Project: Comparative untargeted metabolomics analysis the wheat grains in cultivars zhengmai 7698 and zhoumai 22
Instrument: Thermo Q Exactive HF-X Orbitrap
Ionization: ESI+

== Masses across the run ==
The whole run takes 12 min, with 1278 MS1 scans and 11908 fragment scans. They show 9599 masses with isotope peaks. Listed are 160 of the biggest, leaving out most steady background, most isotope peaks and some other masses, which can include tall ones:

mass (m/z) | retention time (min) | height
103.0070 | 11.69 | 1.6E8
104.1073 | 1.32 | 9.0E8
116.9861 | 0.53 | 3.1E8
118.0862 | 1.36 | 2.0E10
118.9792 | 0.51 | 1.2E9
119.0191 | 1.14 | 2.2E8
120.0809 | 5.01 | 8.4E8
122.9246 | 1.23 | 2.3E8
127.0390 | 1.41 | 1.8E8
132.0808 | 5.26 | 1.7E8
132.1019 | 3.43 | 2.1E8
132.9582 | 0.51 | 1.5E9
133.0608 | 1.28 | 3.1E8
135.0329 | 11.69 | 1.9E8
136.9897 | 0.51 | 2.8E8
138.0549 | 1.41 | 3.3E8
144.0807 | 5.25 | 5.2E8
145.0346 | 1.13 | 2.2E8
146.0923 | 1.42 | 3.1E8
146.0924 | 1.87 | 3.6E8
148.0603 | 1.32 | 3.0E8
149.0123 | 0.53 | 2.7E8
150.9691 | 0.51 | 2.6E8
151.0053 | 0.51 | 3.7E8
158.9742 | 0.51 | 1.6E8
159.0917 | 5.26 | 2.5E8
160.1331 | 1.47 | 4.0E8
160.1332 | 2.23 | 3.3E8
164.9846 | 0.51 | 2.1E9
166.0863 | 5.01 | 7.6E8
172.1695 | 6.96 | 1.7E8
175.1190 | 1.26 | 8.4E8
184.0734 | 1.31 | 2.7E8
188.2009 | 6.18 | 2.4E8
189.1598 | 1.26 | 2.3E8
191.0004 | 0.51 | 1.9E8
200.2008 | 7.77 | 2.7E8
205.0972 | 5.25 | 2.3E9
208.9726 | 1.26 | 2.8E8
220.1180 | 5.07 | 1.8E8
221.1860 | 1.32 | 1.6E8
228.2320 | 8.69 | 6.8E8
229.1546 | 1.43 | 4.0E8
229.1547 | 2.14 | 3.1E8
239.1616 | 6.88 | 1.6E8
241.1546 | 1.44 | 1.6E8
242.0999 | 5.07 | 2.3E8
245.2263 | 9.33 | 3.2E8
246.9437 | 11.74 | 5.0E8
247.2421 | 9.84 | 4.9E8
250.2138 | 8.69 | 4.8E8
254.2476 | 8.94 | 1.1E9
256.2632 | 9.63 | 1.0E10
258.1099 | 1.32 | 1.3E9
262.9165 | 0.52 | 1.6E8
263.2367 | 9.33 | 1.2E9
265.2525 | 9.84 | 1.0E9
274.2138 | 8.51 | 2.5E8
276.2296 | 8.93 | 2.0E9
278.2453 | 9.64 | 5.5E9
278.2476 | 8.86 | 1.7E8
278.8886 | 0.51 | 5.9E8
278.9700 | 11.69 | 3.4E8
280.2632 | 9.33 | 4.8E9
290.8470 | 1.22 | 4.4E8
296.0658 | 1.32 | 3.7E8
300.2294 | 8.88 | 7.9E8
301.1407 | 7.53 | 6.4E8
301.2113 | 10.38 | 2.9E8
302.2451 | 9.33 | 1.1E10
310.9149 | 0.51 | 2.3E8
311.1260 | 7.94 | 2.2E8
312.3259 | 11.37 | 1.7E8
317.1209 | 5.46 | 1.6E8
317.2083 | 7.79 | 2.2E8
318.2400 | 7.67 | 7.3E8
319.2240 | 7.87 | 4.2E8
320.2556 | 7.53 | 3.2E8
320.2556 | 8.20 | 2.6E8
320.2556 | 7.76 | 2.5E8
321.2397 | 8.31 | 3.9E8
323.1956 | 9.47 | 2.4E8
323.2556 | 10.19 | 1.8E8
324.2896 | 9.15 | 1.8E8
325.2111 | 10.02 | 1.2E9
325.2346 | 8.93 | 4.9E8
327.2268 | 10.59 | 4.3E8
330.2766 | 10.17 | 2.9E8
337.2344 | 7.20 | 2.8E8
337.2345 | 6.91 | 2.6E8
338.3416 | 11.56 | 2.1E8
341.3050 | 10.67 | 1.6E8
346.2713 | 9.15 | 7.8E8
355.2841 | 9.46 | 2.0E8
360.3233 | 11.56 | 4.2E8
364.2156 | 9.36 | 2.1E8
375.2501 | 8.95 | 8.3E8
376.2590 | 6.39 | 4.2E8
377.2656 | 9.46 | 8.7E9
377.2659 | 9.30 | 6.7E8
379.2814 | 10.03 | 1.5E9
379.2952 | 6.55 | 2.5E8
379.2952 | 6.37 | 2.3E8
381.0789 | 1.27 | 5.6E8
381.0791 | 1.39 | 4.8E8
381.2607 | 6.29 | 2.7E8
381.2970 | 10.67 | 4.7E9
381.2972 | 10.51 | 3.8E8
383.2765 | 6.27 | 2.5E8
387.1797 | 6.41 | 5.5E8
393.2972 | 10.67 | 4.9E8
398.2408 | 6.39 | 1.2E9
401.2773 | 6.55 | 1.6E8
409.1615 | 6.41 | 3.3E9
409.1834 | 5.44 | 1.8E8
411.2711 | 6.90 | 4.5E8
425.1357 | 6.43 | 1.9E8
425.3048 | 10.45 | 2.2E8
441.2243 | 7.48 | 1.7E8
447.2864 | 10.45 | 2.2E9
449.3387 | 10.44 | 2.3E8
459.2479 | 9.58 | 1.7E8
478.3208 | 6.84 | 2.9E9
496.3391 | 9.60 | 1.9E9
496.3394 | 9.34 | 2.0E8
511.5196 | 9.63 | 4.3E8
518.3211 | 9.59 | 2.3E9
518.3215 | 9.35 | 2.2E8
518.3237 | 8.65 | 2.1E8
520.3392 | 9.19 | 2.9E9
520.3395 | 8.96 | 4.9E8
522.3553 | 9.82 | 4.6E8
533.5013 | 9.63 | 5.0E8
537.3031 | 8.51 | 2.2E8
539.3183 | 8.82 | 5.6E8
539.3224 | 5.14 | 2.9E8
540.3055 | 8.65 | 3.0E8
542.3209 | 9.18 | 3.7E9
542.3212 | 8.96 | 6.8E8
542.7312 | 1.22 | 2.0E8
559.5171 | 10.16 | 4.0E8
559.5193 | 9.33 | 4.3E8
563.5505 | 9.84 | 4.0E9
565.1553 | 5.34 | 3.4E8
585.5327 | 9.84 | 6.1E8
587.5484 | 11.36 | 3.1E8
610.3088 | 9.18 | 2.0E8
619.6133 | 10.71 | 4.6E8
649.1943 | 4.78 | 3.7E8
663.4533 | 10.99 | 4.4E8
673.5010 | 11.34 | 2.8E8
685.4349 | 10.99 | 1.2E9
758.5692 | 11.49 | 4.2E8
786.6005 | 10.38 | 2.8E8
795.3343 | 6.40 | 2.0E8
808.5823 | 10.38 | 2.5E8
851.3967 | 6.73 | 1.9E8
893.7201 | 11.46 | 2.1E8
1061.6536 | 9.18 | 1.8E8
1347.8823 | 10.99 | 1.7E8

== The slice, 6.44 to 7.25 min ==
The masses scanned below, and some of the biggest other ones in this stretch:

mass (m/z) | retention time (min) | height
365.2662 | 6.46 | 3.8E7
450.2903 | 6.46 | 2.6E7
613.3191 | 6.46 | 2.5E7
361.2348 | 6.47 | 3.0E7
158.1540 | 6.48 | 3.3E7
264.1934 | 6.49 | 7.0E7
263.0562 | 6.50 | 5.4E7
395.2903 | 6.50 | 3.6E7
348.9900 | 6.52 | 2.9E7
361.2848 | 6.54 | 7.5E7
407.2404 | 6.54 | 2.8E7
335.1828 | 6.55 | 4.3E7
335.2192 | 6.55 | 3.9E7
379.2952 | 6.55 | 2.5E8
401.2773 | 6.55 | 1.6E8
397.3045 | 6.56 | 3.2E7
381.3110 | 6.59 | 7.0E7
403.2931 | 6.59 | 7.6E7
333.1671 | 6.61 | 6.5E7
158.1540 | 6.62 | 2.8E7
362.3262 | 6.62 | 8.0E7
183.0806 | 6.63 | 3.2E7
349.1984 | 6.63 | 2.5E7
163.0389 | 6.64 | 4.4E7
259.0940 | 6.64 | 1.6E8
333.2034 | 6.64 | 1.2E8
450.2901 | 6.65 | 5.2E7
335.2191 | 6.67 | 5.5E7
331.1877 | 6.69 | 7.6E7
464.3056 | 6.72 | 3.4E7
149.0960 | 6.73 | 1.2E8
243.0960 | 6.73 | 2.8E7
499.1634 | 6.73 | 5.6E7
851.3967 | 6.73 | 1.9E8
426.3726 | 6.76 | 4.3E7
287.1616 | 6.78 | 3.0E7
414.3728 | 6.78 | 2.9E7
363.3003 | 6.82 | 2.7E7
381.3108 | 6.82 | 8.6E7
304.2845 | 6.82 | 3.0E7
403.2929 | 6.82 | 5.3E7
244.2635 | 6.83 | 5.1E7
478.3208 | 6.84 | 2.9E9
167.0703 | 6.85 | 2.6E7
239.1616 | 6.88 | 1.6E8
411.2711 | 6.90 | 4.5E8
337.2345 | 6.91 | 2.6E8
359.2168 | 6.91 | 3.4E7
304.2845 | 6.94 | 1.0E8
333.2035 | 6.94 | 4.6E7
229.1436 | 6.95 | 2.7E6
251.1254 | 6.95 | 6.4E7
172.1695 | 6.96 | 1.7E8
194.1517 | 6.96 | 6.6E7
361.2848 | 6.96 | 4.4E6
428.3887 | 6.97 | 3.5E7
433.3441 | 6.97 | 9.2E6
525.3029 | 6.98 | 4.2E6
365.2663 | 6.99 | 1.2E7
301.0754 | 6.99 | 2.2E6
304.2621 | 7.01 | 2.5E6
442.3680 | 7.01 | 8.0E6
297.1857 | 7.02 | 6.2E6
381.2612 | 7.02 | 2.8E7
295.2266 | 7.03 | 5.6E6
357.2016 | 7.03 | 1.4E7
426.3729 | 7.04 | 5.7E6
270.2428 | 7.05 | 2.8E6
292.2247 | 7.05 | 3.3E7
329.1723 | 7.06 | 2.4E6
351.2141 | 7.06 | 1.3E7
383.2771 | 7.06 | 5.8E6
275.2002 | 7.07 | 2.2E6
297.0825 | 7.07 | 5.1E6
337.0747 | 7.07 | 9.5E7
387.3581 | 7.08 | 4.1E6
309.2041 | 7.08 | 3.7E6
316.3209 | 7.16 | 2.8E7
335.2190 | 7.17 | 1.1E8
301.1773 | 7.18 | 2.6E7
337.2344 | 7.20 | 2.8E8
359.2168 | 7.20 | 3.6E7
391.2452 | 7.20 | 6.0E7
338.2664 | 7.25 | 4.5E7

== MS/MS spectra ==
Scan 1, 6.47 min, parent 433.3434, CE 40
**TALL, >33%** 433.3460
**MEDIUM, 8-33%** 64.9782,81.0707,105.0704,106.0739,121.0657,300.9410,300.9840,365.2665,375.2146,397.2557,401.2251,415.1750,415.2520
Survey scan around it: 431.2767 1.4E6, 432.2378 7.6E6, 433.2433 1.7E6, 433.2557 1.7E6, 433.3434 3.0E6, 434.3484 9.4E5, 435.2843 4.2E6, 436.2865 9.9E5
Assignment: Best ion formula, uncertain: C29H46NaO+. Another ion of the same compound would help confirm this. The spectrum may be mixed.

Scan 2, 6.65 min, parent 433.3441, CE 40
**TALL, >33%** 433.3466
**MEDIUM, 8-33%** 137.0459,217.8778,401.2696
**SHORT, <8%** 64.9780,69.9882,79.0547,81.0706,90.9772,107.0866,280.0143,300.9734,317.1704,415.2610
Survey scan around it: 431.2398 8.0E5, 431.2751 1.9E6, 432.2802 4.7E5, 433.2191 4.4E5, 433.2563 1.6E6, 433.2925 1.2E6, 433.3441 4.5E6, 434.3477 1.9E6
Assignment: Ion formula C29H46NaO+; adduct and structure open. Another ion of the same compound would help confirm this.

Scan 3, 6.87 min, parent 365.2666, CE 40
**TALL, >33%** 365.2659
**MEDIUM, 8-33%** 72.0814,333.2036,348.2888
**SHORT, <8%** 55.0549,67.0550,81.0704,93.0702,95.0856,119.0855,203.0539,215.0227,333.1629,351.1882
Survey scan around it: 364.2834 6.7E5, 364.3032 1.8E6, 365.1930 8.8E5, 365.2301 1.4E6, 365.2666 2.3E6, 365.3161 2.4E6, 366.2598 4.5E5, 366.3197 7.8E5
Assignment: Low-mass fragments fit 119.0855 C9H11+, 95.0856 C7H11+, 93.0702 C7H9+, 81.0704 C6H9+, 72.0814 C4H10N+, 55.0549 C4H7+. Formula: undetermined. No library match. The spectrum may be mixed.

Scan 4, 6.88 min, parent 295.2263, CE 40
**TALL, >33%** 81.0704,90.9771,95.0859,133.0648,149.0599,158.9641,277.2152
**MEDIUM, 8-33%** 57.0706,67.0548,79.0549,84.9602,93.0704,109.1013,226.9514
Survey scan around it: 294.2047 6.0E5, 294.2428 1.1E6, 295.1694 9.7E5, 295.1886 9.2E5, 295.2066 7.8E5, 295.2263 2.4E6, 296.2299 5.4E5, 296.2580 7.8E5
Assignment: Low-mass fragments fit 109.1013 C8H13+, 95.0859 C7H11+, 93.0704 C7H9+, 81.0704 C6H9+, 79.0549 C6H7+, 67.0548 C5H7+, 57.0706 C4H9+. Formula: undetermined. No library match. The spectrum may be mixed.

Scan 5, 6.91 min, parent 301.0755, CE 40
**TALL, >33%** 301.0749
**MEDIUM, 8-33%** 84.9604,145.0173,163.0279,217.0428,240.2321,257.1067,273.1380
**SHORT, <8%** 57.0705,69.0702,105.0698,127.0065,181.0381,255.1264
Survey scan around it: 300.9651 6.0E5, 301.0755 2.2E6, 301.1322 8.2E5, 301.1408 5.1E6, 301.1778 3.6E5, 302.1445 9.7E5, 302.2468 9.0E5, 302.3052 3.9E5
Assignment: Best ion formula, uncertain: C18H15NaOP+. Another ion of the same compound would help confirm this. The spectrum may be mixed.

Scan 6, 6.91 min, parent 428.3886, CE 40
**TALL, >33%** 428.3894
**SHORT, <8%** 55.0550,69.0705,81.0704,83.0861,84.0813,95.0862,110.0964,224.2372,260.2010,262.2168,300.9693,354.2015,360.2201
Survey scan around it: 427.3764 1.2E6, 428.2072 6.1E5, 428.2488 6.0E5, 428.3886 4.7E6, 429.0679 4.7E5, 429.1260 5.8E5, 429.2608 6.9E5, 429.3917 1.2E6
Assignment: Best ion formula, uncertain: C29H50NO+. This scan alone may not settle the call. Confidence 0.87.
Annotated peaks:
- 55.0550 C4H7+
- 69.0705 C5H9+
- 81.0704 C6H9+
- 83.0861 C6H11+
- 84.0813 C5H10N+
- 95.0862 C7H11+
- 110.0964 C7H12N+
- 224.2372 C15H30N+
- 260.2010 C17H26NO+
- 262.2168 C17H28NO+
- 428.3894 C29H50NO+ (precursor)

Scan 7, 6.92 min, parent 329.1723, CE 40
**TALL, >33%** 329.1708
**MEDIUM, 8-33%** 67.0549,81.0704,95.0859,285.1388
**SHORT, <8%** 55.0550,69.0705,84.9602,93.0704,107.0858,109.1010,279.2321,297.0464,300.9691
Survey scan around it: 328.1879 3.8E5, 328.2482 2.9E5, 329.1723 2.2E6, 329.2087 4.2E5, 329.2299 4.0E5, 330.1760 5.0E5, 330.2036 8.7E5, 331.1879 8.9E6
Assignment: Low-mass fragments fit 109.1010 C8H13+, 107.0858 C8H11+, 95.0859 C7H11+, 93.0704 C7H9+, 81.0704 C6H9+, 69.0705 C5H9+, 67.0549 C5H7+. Formula: undetermined. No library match.

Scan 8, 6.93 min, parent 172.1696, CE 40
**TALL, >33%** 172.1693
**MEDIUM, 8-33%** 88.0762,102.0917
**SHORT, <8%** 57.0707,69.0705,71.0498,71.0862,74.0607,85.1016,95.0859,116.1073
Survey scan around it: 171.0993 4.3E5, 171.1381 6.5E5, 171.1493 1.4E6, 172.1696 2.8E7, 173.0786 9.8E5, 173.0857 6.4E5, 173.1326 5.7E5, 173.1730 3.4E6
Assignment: Likely Decanamide, CCCCCCCCCC(N)=O (C10H21NO, [M+H]+). Confidence 0.74.
Annotated peaks:
- 57.0707 C4H9+ (piece *CCCC)
- 69.0705 C5H9+
- 71.0498 C4H7O+
- 71.0862 C5H11+ (piece *CCCCC)
- 74.0607 C3H8NO+
- 85.1016 C6H13+ (piece *CCCCCC)
- 88.0762 C4H10NO+ (piece *CCCC(N)=O)
- 95.0859 C7H11+
- 102.0917 C5H12NO+ (piece *CCCCC(N)=O)
- 116.1073 C6H14NO+ (piece *CCCCCC(N)=O)
- 172.1693 C10H22NO+ (precursor)
Possible structures for C10H21NO [M+H]+ (probability):
- Decanamide, CCCCCCCCCC(N)=O: 74%
- other: 26%

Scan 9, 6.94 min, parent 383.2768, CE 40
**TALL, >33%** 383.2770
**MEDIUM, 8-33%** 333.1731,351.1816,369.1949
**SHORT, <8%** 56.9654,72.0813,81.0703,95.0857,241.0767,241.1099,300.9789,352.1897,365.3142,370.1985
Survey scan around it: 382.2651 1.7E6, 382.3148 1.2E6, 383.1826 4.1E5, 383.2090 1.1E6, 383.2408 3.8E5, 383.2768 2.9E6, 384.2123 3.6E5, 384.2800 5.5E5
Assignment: Best ion formula, uncertain: C20H40NaO5+. The call may need more than this one scan.

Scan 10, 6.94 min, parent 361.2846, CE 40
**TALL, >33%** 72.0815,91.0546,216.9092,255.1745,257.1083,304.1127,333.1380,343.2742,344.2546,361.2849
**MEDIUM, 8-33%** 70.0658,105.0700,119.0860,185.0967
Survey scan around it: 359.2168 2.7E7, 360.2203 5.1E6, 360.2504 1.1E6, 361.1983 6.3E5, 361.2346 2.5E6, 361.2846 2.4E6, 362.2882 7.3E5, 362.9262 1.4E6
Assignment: Best ion formula, uncertain: C22H37N2O2+. The call may need more than this one scan. Confidence 0.72. The spectrum may be mixed.
Annotated peaks:
- 70.0658 C4H8N+
- 72.0815 C4H10N+
- 91.0546 C7H7+
- 105.0700 C8H9+
- 119.0860 C9H11+
- 185.0967 C13H13O+
- 343.2742 C22H35N2O+
- 361.2849 C22H37N2O2+ (precursor)

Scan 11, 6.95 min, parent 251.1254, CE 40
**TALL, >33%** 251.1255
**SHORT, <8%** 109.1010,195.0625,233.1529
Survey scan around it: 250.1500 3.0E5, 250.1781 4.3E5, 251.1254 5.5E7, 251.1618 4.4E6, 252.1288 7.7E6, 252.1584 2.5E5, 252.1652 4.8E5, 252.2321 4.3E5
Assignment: Ion formula C12H20NaO4+; adduct and structure open. Confidence 0.92.
Annotated peaks:
- 109.1010 C8H13+
- 195.0625 C8H12NaO4+
- 251.1255 C12H20NaO4+ (precursor)
Possible structures for C12H20O4 [M+Na]+ (probability):
- Dibutyl maleate, CCCCOC(=O)C=CC(=O)OCCCC: 36%
- bis(2-methylpropyl) (E)-but-2-enedioate, CC(C)COC(=O)C=CC(=O)OCC(C)C: 4%
- other: 60%

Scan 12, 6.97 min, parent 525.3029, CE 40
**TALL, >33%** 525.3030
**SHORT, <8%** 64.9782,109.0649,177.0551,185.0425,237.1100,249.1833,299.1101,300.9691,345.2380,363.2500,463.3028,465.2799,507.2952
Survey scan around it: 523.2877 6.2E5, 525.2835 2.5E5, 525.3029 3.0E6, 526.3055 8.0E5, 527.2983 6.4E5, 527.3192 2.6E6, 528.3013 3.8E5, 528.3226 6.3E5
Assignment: Ion C26H46NaO9+, likely [M+Na]+ of C26H46O9; structure open. Confidence 0.97.
Annotated peaks:
- 109.0649 C7H9O+
- 177.0551 C10H9O3+
- 185.0425 C6H10NaO5+
- 237.1100 C11H18NaO4+
- 249.1833 C14H26NaO2+
- 299.1101 C12H20NaO7+
- 463.3028 C25H44NaO6+
- 507.2952 C26H44NaO8+
- 525.3030 C26H46NaO9+ (precursor)

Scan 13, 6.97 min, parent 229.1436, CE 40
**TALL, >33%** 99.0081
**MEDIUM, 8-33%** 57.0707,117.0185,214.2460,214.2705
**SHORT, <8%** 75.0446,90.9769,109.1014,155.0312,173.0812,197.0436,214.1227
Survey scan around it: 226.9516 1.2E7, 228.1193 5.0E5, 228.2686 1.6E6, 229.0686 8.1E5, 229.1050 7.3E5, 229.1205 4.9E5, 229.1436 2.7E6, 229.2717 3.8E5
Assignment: Ion C12H21O4+, likely [M+H]+ of C12H20O4; structure open. Confidence 0.98. Likely class: Fatty Acyls.
Annotated peaks:
- 57.0707 C4H9+
- 75.0446 C3H7O2+
- 99.0081 C4H3O3+
- 109.1014 C8H13+
- 117.0185 C4H5O4+
- 173.0812 C8H13O4+
Possible structures for C12H20O4 [M+H]+ (probability):
- Dibutyl maleate, CCCCOC(=O)C=CC(=O)OCCCC: 10%
- bis(2-methylpropyl) (E)-but-2-enedioate, CC(C)COC(=O)C=CC(=O)OCC(C)C: 10%
- bis(2-methylpropyl) 2-methylidenepropanedioate, C=C(C(=O)OCC(C)C)C(=O)OCC(C)C: 4%
- other: 76%

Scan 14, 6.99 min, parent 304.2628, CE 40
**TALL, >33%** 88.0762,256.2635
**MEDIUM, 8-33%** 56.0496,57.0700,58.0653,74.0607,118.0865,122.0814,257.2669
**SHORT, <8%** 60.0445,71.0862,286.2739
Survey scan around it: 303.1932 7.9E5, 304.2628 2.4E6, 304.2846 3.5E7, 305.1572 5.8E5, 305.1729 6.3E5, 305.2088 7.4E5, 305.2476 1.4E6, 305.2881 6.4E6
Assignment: Low-mass fragments fit 88.0762 C4H10NO+, 74.0607 C3H8NO+, 71.0862 C5H11+, 58.0653 C3H8N+, 57.0700 C4H9+, 56.0496 C3H6N+. Formula: undetermined. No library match. The spectrum may be mixed.

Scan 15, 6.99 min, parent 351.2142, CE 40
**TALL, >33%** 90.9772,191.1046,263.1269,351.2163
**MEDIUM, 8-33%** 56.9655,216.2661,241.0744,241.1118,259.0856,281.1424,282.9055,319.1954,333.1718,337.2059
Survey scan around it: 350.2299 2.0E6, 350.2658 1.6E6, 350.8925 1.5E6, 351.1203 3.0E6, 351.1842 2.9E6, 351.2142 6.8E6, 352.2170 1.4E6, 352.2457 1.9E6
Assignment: Best ion formula, uncertain: C18H32NaO5+. Another ion of the same compound would help confirm this. The spectrum may be mixed.

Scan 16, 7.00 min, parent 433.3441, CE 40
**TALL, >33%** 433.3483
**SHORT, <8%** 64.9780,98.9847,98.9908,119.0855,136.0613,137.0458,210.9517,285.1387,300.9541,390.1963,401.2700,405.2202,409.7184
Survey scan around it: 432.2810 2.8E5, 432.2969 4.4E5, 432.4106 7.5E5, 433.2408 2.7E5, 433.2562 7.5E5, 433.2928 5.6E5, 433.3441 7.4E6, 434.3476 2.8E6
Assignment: Low-mass fragments fit 137.0458 C5H5N4O+, 119.0855 C9H11+. Formula: undetermined. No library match.

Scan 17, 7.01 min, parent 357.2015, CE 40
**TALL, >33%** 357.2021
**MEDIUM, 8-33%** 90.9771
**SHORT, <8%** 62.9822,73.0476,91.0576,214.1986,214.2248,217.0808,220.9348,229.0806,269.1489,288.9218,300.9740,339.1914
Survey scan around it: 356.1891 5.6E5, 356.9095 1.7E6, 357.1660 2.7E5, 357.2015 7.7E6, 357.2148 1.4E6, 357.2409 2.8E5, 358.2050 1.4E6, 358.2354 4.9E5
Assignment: Precursor loses H2O to 339.1914. Formula: undetermined. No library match.

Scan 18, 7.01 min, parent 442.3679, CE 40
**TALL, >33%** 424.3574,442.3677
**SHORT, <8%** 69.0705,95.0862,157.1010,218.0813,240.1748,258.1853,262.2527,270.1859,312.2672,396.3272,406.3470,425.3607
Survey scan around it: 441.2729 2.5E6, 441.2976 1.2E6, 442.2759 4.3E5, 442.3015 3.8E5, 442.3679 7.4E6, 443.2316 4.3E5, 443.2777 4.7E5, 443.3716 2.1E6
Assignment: Ion formula C29H48NO2+; adduct and structure open. Confidence 0.97.
Annotated peaks:
- 69.0705 C5H9+
- 95.0862 C7H11+
- 157.1010 C12H13+
- 240.1748 C17H22N+
- 258.1853 C17H24NO+
- 270.1859 C18H24NO+
- 396.3272 C27H42NO+
- 406.3470 C29H44N+
- 424.3574 C29H46NO+
- 442.3677 C29H48NO2+ (precursor)

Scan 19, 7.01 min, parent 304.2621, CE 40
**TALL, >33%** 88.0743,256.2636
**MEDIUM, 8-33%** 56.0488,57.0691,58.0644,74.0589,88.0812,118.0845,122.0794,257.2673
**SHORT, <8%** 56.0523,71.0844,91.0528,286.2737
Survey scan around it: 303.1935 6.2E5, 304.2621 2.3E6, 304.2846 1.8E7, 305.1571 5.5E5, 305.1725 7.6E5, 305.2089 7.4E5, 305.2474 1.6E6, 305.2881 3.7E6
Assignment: Best ion formula, uncertain: C18H35NNaO+. Another ion of the same compound would help confirm this. Confidence 0.51. The spectrum may be mixed.
Annotated peaks:
- 56.0488 C3H6N+
- 57.0691 C4H9+
- 58.0644 C3H8N+
- 256.2636 C16H34NO+

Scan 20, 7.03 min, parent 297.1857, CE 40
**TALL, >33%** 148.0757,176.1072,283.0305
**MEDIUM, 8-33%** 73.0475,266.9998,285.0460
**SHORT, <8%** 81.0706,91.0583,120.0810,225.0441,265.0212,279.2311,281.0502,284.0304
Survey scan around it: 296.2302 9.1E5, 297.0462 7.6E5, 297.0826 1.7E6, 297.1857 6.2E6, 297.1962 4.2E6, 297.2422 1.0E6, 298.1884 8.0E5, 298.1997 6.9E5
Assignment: Reads as magnesium adduct ion (MgC14H29N2OS+). This scan alone may not settle the call. Confidence 0.93. The spectrum may be mixed.

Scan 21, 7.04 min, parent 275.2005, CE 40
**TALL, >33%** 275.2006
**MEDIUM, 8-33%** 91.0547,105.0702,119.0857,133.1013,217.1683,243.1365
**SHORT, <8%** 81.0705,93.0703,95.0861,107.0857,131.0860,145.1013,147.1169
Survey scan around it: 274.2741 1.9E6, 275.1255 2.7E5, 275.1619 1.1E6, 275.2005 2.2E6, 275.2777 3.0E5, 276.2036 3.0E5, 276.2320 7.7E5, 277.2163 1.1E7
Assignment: Ion formula C18H27O2+; adduct and structure open. Confidence 1.00. Likely class: Fatty Acyls.
Annotated peaks:
- 81.0705 C6H9+
- 91.0547 C7H7+
- 93.0703 C7H9+
- 95.0861 C7H11+
- 105.0702 C8H9+
- 107.0857 C8H11+
- 119.0857 C9H11+
- 131.0860 C10H11+
- 133.1013 C10H13+
- 145.1013 C11H13+
- 147.1169 C11H15+
- 275.2006 C18H27O2+ (precursor)

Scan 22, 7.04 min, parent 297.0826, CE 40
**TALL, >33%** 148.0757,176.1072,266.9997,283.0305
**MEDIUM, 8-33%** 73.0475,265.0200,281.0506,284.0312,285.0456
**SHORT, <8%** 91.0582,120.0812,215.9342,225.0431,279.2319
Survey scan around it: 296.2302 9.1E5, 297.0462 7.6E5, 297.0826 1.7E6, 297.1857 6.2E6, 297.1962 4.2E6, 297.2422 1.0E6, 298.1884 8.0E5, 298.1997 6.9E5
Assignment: Reads as metal adduct ion. This scan alone may not settle the call. Confidence 0.78. The spectrum may be mixed.

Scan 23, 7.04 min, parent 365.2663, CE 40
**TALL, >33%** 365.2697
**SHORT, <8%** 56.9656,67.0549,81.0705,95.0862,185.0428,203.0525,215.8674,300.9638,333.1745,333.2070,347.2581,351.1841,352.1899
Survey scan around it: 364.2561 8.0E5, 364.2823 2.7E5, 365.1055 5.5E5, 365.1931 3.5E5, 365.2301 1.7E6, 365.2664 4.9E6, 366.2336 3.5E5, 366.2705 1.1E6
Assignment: Low-mass fragments fit 95.0862 C7H11+, 81.0705 C6H9+, 67.0549 C5H7+. Formula: undetermined. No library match.

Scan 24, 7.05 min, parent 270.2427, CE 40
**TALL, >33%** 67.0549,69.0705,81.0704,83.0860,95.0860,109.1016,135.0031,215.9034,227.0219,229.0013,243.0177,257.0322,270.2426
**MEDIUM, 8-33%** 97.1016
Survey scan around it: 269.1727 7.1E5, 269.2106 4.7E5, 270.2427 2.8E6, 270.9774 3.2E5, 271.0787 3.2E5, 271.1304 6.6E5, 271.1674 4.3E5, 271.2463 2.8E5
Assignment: Ion formula C16H32NO2+; adduct and structure open. Confidence 0.98.
Annotated peaks:
- 67.0549 C5H7+
- 69.0705 C5H9+
- 81.0704 C6H9+
- 83.0860 C6H11+
- 95.0860 C7H11+
- 97.1016 C7H13+
- 109.1016 C8H13+
- 270.2426 C16H32NO2+ (precursor)

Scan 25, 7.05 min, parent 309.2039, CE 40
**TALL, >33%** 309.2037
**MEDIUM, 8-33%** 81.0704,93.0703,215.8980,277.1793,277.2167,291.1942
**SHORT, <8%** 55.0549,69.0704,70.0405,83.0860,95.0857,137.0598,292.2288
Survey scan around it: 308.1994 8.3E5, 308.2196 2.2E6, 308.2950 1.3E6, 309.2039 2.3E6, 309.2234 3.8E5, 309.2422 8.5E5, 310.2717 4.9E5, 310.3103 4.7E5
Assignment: Best ion formula, uncertain: C16H30NaO4+. The call may need more than this one scan. Confidence 0.82. The spectrum may be mixed.
Annotated peaks:
- 55.0549 C4H7+
- 69.0704 C5H9+
- 81.0704 C6H9+
- 83.0860 C6H11+
- 93.0703 C7H9+
- 95.0857 C7H11+
- 137.0598 C8H9O2+
- 277.1793 C15H26NaO3+
- 291.1942 C16H28NaO3+
- 309.2037 C16H30NaO4+ (precursor)

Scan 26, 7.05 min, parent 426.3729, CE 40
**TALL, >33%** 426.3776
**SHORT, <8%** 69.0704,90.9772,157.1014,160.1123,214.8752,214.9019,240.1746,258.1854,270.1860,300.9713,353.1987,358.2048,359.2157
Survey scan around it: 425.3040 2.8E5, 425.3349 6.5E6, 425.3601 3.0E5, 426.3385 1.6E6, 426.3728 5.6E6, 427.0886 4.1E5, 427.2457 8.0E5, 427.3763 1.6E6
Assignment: Tentative formulas, best first: C29H48NO+, score 0.94. The first would be C29H47NO as [M+H]+. Under C29H48NO+: assigned ions: 270.1860 C18H24NO+, 258.1854 C17H24NO+, 240.1746 C17H22N+, 160.1123 C11H14N+, 157.1014 C12H13+, 69.0704 C5H9+. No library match.

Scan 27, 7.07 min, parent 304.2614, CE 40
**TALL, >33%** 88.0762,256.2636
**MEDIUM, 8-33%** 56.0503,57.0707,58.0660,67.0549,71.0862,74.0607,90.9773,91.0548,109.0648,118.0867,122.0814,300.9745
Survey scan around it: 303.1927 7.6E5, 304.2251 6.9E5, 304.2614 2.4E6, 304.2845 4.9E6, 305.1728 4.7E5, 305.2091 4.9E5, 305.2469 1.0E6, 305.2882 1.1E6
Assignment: Ion formula C18H35NNaO+; adduct and structure open. Confidence 0.97. Likely class: Fatty Acyls. Another ion of the same compound would help confirm this.
Annotated peaks:
- 56.0503 C3H6N+
- 57.0707 C4H9+
- 58.0660 C3H8N+
- 67.0549 C5H7+
- 71.0862 C5H11+
- 74.0607 C3H8NO+
- 88.0762 C4H10NO+
- 91.0548 C7H7+
- 109.0648 C7H9O+
- 256.2636 C16H34NO+

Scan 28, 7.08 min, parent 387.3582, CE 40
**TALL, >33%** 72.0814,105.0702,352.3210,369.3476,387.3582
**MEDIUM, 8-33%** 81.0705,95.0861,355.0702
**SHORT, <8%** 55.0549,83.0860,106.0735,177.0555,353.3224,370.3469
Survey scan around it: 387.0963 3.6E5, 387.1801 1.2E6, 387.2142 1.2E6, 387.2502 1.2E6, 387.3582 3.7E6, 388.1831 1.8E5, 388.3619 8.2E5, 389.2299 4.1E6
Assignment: Ion C22H47N2O3+, likely [M+H]+ of C22H46N2O3; structure open. Confidence 0.91.
Annotated peaks:
- 55.0549 C4H7+
- 72.0814 C4H10N+
- 81.0705 C6H9+
- 83.0860 C6H11+
- 95.0861 C7H11+
- 105.0702 C8H9+
- 352.3210 C22H42NO2+
- 369.3476 C22H45N2O2+
- 387.3582 C22H47N2O3+ (precursor)

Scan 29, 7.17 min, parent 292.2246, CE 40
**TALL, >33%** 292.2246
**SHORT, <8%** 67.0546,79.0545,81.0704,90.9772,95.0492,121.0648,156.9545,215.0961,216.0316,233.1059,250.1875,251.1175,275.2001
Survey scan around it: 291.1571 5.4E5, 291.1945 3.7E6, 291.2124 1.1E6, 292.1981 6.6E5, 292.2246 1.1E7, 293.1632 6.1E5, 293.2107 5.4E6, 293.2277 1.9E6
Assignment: Ion formula C16H31NNaO2+; adduct and structure open. Another ion of the same compound would help confirm this.

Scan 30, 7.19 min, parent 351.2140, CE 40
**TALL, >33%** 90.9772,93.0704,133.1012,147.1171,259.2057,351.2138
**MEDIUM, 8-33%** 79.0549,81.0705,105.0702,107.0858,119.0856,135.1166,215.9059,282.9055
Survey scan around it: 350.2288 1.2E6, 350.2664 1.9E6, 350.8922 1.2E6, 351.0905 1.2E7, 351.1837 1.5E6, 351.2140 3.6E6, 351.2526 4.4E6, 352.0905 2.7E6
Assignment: Low-mass fragments fit 147.1171 C11H15+, 133.1012 C10H13+, 119.0856 C9H11+, 107.0858 C8H11+, 105.0702 C8H9+, 93.0704 C7H9+, 81.0705 C6H9+, 79.0549 C6H7+. Formula: undetermined. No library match. The spectrum may be mixed.

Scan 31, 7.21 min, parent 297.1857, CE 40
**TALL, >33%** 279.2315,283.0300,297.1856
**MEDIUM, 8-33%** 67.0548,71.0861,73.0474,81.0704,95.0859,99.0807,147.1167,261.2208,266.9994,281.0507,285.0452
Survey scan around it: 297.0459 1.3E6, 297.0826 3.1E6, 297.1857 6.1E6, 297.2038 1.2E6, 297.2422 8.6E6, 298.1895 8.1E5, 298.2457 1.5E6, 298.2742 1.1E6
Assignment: Reads as magnesium adduct ion (MgC14H29N2OS+). This scan alone may not settle the call. Confidence 0.93. The spectrum may be mixed.

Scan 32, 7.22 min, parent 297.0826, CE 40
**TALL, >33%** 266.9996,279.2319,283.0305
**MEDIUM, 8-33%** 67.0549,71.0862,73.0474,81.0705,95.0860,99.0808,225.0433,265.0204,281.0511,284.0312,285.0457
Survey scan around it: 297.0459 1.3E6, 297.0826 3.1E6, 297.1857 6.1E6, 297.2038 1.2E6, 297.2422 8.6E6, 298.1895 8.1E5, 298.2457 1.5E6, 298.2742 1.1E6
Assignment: Reads as metal adduct ion. Confidence 0.80. The spectrum may be mixed.

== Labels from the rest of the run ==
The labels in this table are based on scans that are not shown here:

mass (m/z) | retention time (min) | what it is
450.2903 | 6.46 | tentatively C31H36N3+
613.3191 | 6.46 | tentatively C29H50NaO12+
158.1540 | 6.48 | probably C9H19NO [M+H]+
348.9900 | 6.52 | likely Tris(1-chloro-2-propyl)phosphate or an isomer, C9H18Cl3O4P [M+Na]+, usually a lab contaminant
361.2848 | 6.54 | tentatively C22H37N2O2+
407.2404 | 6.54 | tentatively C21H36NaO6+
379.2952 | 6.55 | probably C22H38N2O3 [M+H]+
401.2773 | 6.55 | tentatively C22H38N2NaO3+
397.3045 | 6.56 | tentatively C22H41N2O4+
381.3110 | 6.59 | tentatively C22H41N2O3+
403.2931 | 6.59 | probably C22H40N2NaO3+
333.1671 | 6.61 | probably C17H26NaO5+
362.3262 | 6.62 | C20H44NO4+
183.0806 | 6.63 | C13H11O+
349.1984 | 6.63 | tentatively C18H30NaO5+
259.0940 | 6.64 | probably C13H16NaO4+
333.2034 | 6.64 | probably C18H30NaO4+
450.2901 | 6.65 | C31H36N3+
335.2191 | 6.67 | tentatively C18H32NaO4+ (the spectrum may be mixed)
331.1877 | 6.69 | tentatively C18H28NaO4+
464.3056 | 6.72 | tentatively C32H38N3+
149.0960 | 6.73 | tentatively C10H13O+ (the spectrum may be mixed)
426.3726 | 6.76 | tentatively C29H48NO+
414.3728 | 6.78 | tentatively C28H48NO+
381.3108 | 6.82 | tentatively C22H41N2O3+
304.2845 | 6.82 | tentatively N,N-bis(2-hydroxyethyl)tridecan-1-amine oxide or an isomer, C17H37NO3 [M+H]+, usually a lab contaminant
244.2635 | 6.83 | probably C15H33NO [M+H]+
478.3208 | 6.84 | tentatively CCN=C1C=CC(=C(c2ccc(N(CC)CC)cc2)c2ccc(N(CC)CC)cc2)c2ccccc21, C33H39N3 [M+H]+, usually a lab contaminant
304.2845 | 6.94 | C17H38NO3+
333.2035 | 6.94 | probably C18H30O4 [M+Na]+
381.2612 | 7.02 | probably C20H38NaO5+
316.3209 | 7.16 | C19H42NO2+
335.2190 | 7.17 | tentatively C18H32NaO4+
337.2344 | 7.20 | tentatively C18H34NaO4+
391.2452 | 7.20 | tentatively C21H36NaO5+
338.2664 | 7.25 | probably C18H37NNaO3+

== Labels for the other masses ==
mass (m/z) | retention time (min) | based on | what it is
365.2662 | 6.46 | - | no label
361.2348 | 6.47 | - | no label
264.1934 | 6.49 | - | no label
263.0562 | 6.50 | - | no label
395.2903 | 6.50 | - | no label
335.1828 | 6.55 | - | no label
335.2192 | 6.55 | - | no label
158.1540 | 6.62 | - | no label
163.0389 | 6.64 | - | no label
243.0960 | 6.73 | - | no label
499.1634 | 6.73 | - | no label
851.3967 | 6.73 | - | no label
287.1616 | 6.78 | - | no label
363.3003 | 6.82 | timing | probably [M+H-H2O]+ of the molecule that gives 381.3108 (tentatively C22H40N2O3)
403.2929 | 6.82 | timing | probably [M+Na]+ of the molecule that gives 381.3108 (tentatively C22H40N2O3)
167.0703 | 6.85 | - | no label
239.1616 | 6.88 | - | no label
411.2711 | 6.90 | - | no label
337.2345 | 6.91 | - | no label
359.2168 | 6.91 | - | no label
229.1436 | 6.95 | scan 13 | probably C12H20O4 [M+H]+
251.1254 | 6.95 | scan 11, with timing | probably [M+Na]+ of the molecule that gives 229.1436 (C12H20O4)
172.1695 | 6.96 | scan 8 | likely Decanamide, C10H21NO [M+H]+
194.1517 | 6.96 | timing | probably [M+Na]+ of the molecule that gives 172.1695 (likely Decanamide)
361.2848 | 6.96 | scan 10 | tentatively C22H37N2O2+ (the spectrum may be mixed)
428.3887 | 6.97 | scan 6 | tentatively C29H50NO+
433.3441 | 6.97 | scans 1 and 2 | tentatively C29H46NaO+ (the spectrum may be mixed)
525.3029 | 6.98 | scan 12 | probably C26H46O9 [M+Na]+
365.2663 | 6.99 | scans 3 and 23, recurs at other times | no label (perhaps background, or a peak's tail)
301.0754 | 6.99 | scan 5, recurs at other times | tentatively C18H15NaOP+ (the spectrum may be mixed) (perhaps background, or a peak's tail)
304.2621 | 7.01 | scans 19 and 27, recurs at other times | tentatively C18H35NNaO+ (the spectrum may be mixed) (perhaps background, or a peak's tail)
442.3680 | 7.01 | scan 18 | C29H48NO2+
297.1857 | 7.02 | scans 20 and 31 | probably a magnesium adduct ion
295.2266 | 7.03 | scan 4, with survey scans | probably an isotope peak of 292.2247
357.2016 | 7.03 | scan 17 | no label
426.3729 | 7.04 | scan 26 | no label
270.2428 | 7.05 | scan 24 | C16H32NO2+
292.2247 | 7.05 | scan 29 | probably C16H31NNaO2+
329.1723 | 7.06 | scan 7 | no label
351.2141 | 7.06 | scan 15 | tentatively C18H32NaO5+ (the spectrum may be mixed)
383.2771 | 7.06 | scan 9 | tentatively C20H40NaO5+
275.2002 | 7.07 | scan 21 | C18H27O2+
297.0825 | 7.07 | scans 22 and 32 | probably a metal adduct ion
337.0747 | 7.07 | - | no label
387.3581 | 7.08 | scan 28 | probably C22H46N2O3 [M+H]+
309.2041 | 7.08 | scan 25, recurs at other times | tentatively C16H30NaO4+ (the spectrum may be mixed) (perhaps background, or a peak's tail)
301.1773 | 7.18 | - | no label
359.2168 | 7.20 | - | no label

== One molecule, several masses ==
- At 6.82 min, 3 masses probably come from one molecule, C22H40N2O3: 381.3108 [M+H]+, 403.2929 [M+Na]+ and 363.3003 [M+H-H2O]+.
- At 6.95 min, 2 masses probably come from one molecule, C12H20O4: 229.1436 [M+H]+ and 251.1254 [M+Na]+.
- At 6.96 min, 2 masses probably come from one molecule, likely Decanamide (C10H21NO): 172.1695 [M+H]+ and 194.1517 [M+Na]+.